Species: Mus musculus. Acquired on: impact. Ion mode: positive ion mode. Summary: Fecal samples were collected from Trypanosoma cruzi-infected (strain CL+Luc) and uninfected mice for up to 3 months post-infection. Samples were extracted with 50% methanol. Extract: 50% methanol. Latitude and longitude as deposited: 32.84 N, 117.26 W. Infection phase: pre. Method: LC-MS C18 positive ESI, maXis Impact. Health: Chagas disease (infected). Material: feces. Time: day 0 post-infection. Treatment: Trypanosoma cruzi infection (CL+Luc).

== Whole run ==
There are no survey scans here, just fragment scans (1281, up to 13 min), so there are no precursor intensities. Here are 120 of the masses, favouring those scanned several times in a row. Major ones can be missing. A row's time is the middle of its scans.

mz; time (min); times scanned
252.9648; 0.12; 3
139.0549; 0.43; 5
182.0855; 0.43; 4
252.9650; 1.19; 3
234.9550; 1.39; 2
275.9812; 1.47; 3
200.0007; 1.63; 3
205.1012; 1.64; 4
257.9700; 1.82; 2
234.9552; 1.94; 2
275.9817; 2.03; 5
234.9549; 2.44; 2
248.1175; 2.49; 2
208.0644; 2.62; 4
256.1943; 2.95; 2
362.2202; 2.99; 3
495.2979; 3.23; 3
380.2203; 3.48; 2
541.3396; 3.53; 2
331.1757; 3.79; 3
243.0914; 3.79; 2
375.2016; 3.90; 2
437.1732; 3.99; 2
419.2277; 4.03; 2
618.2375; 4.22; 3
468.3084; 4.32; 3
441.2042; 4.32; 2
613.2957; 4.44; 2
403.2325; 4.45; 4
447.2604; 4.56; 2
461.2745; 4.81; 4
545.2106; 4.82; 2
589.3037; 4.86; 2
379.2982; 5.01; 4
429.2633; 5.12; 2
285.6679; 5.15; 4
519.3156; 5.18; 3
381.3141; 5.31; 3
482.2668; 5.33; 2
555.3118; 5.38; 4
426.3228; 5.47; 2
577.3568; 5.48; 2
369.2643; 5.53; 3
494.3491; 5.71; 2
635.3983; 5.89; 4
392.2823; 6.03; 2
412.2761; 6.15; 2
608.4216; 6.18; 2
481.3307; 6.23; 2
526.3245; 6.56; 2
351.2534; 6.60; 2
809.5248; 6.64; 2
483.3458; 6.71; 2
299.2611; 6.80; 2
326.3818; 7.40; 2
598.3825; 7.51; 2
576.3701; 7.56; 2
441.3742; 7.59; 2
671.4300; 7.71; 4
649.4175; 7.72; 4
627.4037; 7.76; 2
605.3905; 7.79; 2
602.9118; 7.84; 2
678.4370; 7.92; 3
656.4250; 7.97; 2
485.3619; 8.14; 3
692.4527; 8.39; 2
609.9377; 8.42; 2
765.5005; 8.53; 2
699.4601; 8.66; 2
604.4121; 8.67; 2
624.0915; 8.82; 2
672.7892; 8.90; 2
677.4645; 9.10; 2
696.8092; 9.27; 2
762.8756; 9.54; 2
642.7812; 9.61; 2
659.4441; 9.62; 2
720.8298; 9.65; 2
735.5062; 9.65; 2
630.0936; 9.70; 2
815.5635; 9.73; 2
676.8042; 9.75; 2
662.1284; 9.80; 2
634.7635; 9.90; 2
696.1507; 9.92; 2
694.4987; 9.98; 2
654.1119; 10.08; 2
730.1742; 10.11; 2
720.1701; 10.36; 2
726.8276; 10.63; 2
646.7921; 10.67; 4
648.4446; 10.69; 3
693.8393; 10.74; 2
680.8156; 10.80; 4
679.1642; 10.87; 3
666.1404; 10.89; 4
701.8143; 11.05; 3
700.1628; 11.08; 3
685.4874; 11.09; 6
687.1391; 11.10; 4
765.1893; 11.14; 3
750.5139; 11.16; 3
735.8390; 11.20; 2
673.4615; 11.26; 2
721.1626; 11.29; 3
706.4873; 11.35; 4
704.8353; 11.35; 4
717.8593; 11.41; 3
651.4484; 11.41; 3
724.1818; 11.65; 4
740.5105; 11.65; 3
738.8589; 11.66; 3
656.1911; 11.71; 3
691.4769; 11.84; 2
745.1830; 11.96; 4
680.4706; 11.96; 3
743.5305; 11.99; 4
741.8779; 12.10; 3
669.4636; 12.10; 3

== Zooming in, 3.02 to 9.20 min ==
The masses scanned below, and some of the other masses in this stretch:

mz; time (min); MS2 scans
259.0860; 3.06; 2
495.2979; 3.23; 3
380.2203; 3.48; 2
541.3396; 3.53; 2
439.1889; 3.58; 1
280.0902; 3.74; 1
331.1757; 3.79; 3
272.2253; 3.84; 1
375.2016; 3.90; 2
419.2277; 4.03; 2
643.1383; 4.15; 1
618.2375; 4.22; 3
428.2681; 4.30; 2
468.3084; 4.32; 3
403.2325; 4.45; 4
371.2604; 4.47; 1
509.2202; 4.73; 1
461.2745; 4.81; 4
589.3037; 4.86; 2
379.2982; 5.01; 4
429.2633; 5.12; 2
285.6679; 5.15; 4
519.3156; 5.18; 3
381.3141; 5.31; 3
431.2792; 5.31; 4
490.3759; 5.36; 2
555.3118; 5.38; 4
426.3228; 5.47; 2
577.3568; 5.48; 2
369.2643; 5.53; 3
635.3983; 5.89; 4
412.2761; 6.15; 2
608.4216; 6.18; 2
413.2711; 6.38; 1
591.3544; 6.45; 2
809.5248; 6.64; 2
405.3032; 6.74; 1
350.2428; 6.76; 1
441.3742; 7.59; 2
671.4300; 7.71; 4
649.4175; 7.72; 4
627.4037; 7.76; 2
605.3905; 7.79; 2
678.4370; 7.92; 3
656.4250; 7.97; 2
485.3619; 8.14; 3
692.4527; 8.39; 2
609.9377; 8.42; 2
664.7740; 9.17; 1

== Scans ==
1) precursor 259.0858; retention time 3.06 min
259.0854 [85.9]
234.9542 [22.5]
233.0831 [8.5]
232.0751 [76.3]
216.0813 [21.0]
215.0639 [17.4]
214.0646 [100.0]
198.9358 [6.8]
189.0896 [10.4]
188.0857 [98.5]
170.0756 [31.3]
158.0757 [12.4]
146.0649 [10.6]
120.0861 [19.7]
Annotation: Candidate ion formulas, none certain: C9H15N4O3S+, score 0.35. Losses from the precursor: HCN to 232.0751, HNCO to 216.0813, CH3NO to 214.0646.

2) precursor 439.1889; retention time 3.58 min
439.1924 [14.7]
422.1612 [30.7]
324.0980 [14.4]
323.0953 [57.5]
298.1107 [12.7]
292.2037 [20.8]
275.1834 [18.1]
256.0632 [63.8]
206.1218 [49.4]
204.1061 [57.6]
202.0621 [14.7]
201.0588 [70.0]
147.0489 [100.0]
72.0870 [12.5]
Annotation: Best ion formula, uncertain: C24H27N2O6+. A better scan would help confirm this.

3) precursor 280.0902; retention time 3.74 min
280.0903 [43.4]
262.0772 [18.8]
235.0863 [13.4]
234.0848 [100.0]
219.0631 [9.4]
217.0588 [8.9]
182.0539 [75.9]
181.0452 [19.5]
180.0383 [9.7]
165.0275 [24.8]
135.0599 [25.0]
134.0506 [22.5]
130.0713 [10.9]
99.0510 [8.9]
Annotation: Best ion formula, uncertain: C11H14N5O2S+. A better scan would help confirm this.

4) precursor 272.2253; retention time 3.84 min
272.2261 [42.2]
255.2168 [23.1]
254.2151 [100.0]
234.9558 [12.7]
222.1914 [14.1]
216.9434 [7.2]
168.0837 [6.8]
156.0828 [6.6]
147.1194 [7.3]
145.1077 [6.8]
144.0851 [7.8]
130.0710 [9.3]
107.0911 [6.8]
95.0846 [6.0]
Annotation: C15H30NO3+; most likely C15H29NO3 as [M+H]+. No structure assigned. A better scan would help confirm this.
Peak assignments: 272.2261 C15H30NO3+ precursor; 254.2151 C15H28NO2+ (loss of H2O)
Candidates for C15H29NO3 [M+H]+, with the chance of each: COC(=O)CCCCCCCC1CCC(O)C(C)N1, p=0.43; other, p=0.57

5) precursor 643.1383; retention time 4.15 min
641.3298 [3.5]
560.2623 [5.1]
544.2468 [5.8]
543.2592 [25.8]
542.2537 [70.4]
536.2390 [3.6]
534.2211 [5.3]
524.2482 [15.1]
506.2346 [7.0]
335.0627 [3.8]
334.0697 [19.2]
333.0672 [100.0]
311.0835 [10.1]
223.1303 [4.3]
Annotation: Best ion formula, uncertain: C24H28N8NaO8S2+. A better scan would help confirm this.

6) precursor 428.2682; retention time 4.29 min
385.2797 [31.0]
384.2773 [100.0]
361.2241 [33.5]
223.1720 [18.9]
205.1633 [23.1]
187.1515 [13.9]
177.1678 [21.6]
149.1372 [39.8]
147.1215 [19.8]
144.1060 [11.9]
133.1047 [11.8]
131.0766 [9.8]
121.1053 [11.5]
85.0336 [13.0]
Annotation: Losses from the precursor: CO2 to 384.2773.

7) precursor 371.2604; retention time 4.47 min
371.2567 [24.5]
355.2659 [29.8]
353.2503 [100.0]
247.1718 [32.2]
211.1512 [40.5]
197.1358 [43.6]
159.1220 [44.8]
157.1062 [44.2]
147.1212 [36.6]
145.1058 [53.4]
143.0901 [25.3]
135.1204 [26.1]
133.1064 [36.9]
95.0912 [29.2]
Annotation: The ion is C24H35O3+. Much of the strong signal is not assigned to this ion.

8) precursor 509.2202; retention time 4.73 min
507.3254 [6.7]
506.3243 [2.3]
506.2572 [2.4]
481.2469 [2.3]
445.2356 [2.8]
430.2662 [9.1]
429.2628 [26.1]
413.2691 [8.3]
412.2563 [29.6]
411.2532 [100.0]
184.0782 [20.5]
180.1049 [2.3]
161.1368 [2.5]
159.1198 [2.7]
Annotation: C24H38NaO8S+; most likely C24H38O8S as [M+Na]+. No structure assigned. A better scan would help confirm this.
Peak assignments: 429.2628 C24H38NaO5+ (loss of SO3); 413.2691 C24H38NaO4+ (loss of O4S); 411.2532 C24H36NaO4+ (loss of H2O4S)

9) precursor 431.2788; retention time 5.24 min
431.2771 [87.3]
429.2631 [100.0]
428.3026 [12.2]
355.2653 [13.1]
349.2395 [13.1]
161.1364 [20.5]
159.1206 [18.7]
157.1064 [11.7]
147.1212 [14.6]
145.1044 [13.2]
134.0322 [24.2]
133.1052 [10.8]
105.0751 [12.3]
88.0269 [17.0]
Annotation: Best ion formula, uncertain: C24H40NaO5+. A better scan would help confirm this.

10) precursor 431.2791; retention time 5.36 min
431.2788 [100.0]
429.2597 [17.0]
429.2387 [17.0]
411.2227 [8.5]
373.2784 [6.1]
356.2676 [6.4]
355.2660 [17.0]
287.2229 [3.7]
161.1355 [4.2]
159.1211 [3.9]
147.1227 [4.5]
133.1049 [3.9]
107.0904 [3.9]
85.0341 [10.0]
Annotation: The ion is C24H40NaO5+.

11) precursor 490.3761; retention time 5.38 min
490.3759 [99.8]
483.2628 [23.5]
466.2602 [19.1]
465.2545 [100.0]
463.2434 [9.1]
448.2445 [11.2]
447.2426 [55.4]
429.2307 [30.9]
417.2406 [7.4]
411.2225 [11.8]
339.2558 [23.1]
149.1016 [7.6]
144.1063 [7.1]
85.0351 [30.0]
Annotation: Best ion formula, uncertain: C26H52NO7+. This spectrum alone may not be enough to confirm it. Much of the strong signal is not assigned to this ion.

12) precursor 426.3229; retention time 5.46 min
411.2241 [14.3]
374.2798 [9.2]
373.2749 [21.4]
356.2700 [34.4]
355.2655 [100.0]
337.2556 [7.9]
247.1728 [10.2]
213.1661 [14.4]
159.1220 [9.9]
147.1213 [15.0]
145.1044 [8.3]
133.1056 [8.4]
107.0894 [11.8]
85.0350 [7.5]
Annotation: C24H44NO5+; most likely C24H40O5 as [M+NH4]+. No structure assigned. A better scan would help confirm this.
Peak assignments: 373.2749 C24H37O3+ (loss of 2 H2O + NH3); 355.2655 C24H35O2+; 337.2556 C24H33O+; 213.1661 C16H21+
Candidates for C24H40O5 [M+NH4]+, with the chance of each: Muricholic acid, CC(CCC(=O)O)C1CCC2C3C(O)C(O)C4CC(O)CCC4(C)C3CCC12C, p=0.25; cholic acid, CC(CCC(=O)O)C1CCC2C3C(O)CC4CC(O)CCC4(C)C3CC(O)C12C, p=0.09; 1,3,12-Trihydroxycholan-24-oic acid, CC(CCC(=O)O)C1CCC2C3CCC4CC(O)CC(O)C4(C)C3CC(O)C12C, p=0.06; CC(CCC(=O)O)C1CC2C3C(O)CC4CC(O)CCC4(C)C3CC(O)C2(C)C1, p=0.06; CC(CCC(=O)O)C1CC(O)C2C3CCC4CC(O)CCC4(C)C3C(O)CC12C, p=0.05; other, p=0.49

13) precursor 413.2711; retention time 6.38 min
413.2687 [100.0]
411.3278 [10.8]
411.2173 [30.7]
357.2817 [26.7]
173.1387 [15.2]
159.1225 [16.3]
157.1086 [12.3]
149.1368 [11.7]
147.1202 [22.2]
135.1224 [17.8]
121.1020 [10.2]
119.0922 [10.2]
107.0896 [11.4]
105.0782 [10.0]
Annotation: Best ion formula, uncertain: C24H38NaO4+. A better scan would help confirm this. Much of the strong signal is not assigned to this ion.

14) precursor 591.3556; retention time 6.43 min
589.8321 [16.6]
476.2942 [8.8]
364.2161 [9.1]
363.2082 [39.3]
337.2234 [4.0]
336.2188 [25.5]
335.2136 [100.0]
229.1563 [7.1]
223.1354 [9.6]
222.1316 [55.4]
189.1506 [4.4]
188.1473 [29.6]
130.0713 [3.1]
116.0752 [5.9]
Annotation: Best ion formula, uncertain: C34H47N4O5+.
Peak assignments: 476.2942 C29H38N3O3+; 364.2161 C20H30NO5+; 335.2136 C22H27N2O+; 229.1563 C11H21N2O3+

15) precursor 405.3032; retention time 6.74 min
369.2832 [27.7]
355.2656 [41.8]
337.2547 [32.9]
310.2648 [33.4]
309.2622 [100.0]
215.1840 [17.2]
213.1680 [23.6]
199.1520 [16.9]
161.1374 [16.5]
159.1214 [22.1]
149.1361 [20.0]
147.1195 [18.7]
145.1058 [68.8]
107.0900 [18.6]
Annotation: The ion is C25H41O4+. A better scan would help confirm this. Much of the strong signal is not assigned to this ion.

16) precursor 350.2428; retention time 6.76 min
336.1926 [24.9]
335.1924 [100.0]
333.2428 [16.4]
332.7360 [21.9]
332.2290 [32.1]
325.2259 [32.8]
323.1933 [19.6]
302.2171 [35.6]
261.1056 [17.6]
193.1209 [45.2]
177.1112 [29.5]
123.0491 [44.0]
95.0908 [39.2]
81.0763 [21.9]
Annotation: Unknown.

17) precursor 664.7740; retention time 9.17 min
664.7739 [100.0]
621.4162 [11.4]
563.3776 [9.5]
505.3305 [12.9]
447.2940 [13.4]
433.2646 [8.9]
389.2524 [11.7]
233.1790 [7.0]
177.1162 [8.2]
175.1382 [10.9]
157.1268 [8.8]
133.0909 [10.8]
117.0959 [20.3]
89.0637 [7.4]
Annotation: Not annotated.

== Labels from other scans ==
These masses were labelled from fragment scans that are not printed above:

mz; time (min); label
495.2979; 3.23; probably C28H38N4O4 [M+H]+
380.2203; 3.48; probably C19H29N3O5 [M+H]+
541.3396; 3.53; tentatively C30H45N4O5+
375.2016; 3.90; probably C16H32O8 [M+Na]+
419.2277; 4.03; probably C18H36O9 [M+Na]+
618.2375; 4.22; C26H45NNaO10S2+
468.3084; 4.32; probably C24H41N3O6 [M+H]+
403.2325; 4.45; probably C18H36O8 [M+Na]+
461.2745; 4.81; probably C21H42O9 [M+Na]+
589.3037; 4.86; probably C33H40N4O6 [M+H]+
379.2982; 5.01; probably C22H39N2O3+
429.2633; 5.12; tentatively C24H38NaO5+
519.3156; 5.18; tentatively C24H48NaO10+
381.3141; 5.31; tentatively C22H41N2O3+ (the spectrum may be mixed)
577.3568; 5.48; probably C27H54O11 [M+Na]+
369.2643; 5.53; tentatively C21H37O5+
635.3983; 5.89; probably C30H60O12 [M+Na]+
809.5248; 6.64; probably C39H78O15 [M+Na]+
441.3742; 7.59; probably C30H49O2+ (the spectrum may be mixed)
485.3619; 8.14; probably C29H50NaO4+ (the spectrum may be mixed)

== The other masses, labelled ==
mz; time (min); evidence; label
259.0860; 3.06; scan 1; unknown
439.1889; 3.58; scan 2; tentatively C24H27N2O6+
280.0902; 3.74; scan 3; tentatively C11H14N5O2S+
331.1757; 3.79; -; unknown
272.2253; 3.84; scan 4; probably C15H29NO3 [M+H]+
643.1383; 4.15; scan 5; tentatively C24H28N8NaO8S2+
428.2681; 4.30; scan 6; unknown
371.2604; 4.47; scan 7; probably C24H35O3+ (the spectrum may be mixed)
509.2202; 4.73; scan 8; probably C24H38O8S [M+Na]+
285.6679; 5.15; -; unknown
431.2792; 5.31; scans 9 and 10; tentatively C24H40NaO5+
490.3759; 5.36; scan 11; tentatively C26H52NO7+ (the spectrum may be mixed)
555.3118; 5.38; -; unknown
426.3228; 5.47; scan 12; probably C24H40O5 [M+NH4]+
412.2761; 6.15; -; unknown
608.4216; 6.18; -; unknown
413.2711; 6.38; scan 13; tentatively C24H38NaO4+ (the spectrum may be mixed)
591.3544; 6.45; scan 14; tentatively C34H47N4O5+
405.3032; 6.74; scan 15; probably C25H41O4+ (the spectrum may be mixed)
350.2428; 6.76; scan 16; unknown
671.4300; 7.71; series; probably a PEG-type polymer or detergent, one of a series 44.026 Da apart in neutral mass
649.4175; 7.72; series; probably a PEG-type polymer or detergent, one of a series 44.026 Da apart in neutral mass
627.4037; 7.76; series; probably a PEG-type polymer or detergent, one of a series 44.026 Da apart in neutral mass
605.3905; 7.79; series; probably a PEG-type polymer or detergent, one of a series 44.026 Da apart in neutral mass
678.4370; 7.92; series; probably a PEG-type polymer or detergent, one of a series 44.026 Da apart in neutral mass
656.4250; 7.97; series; probably a PEG-type polymer or detergent, one of a series 44.026 Da apart in neutral mass
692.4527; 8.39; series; probably a PEG-type polymer or detergent, one of a series 44.026 Da apart in neutral mass
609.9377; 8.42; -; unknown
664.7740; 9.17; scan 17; unknown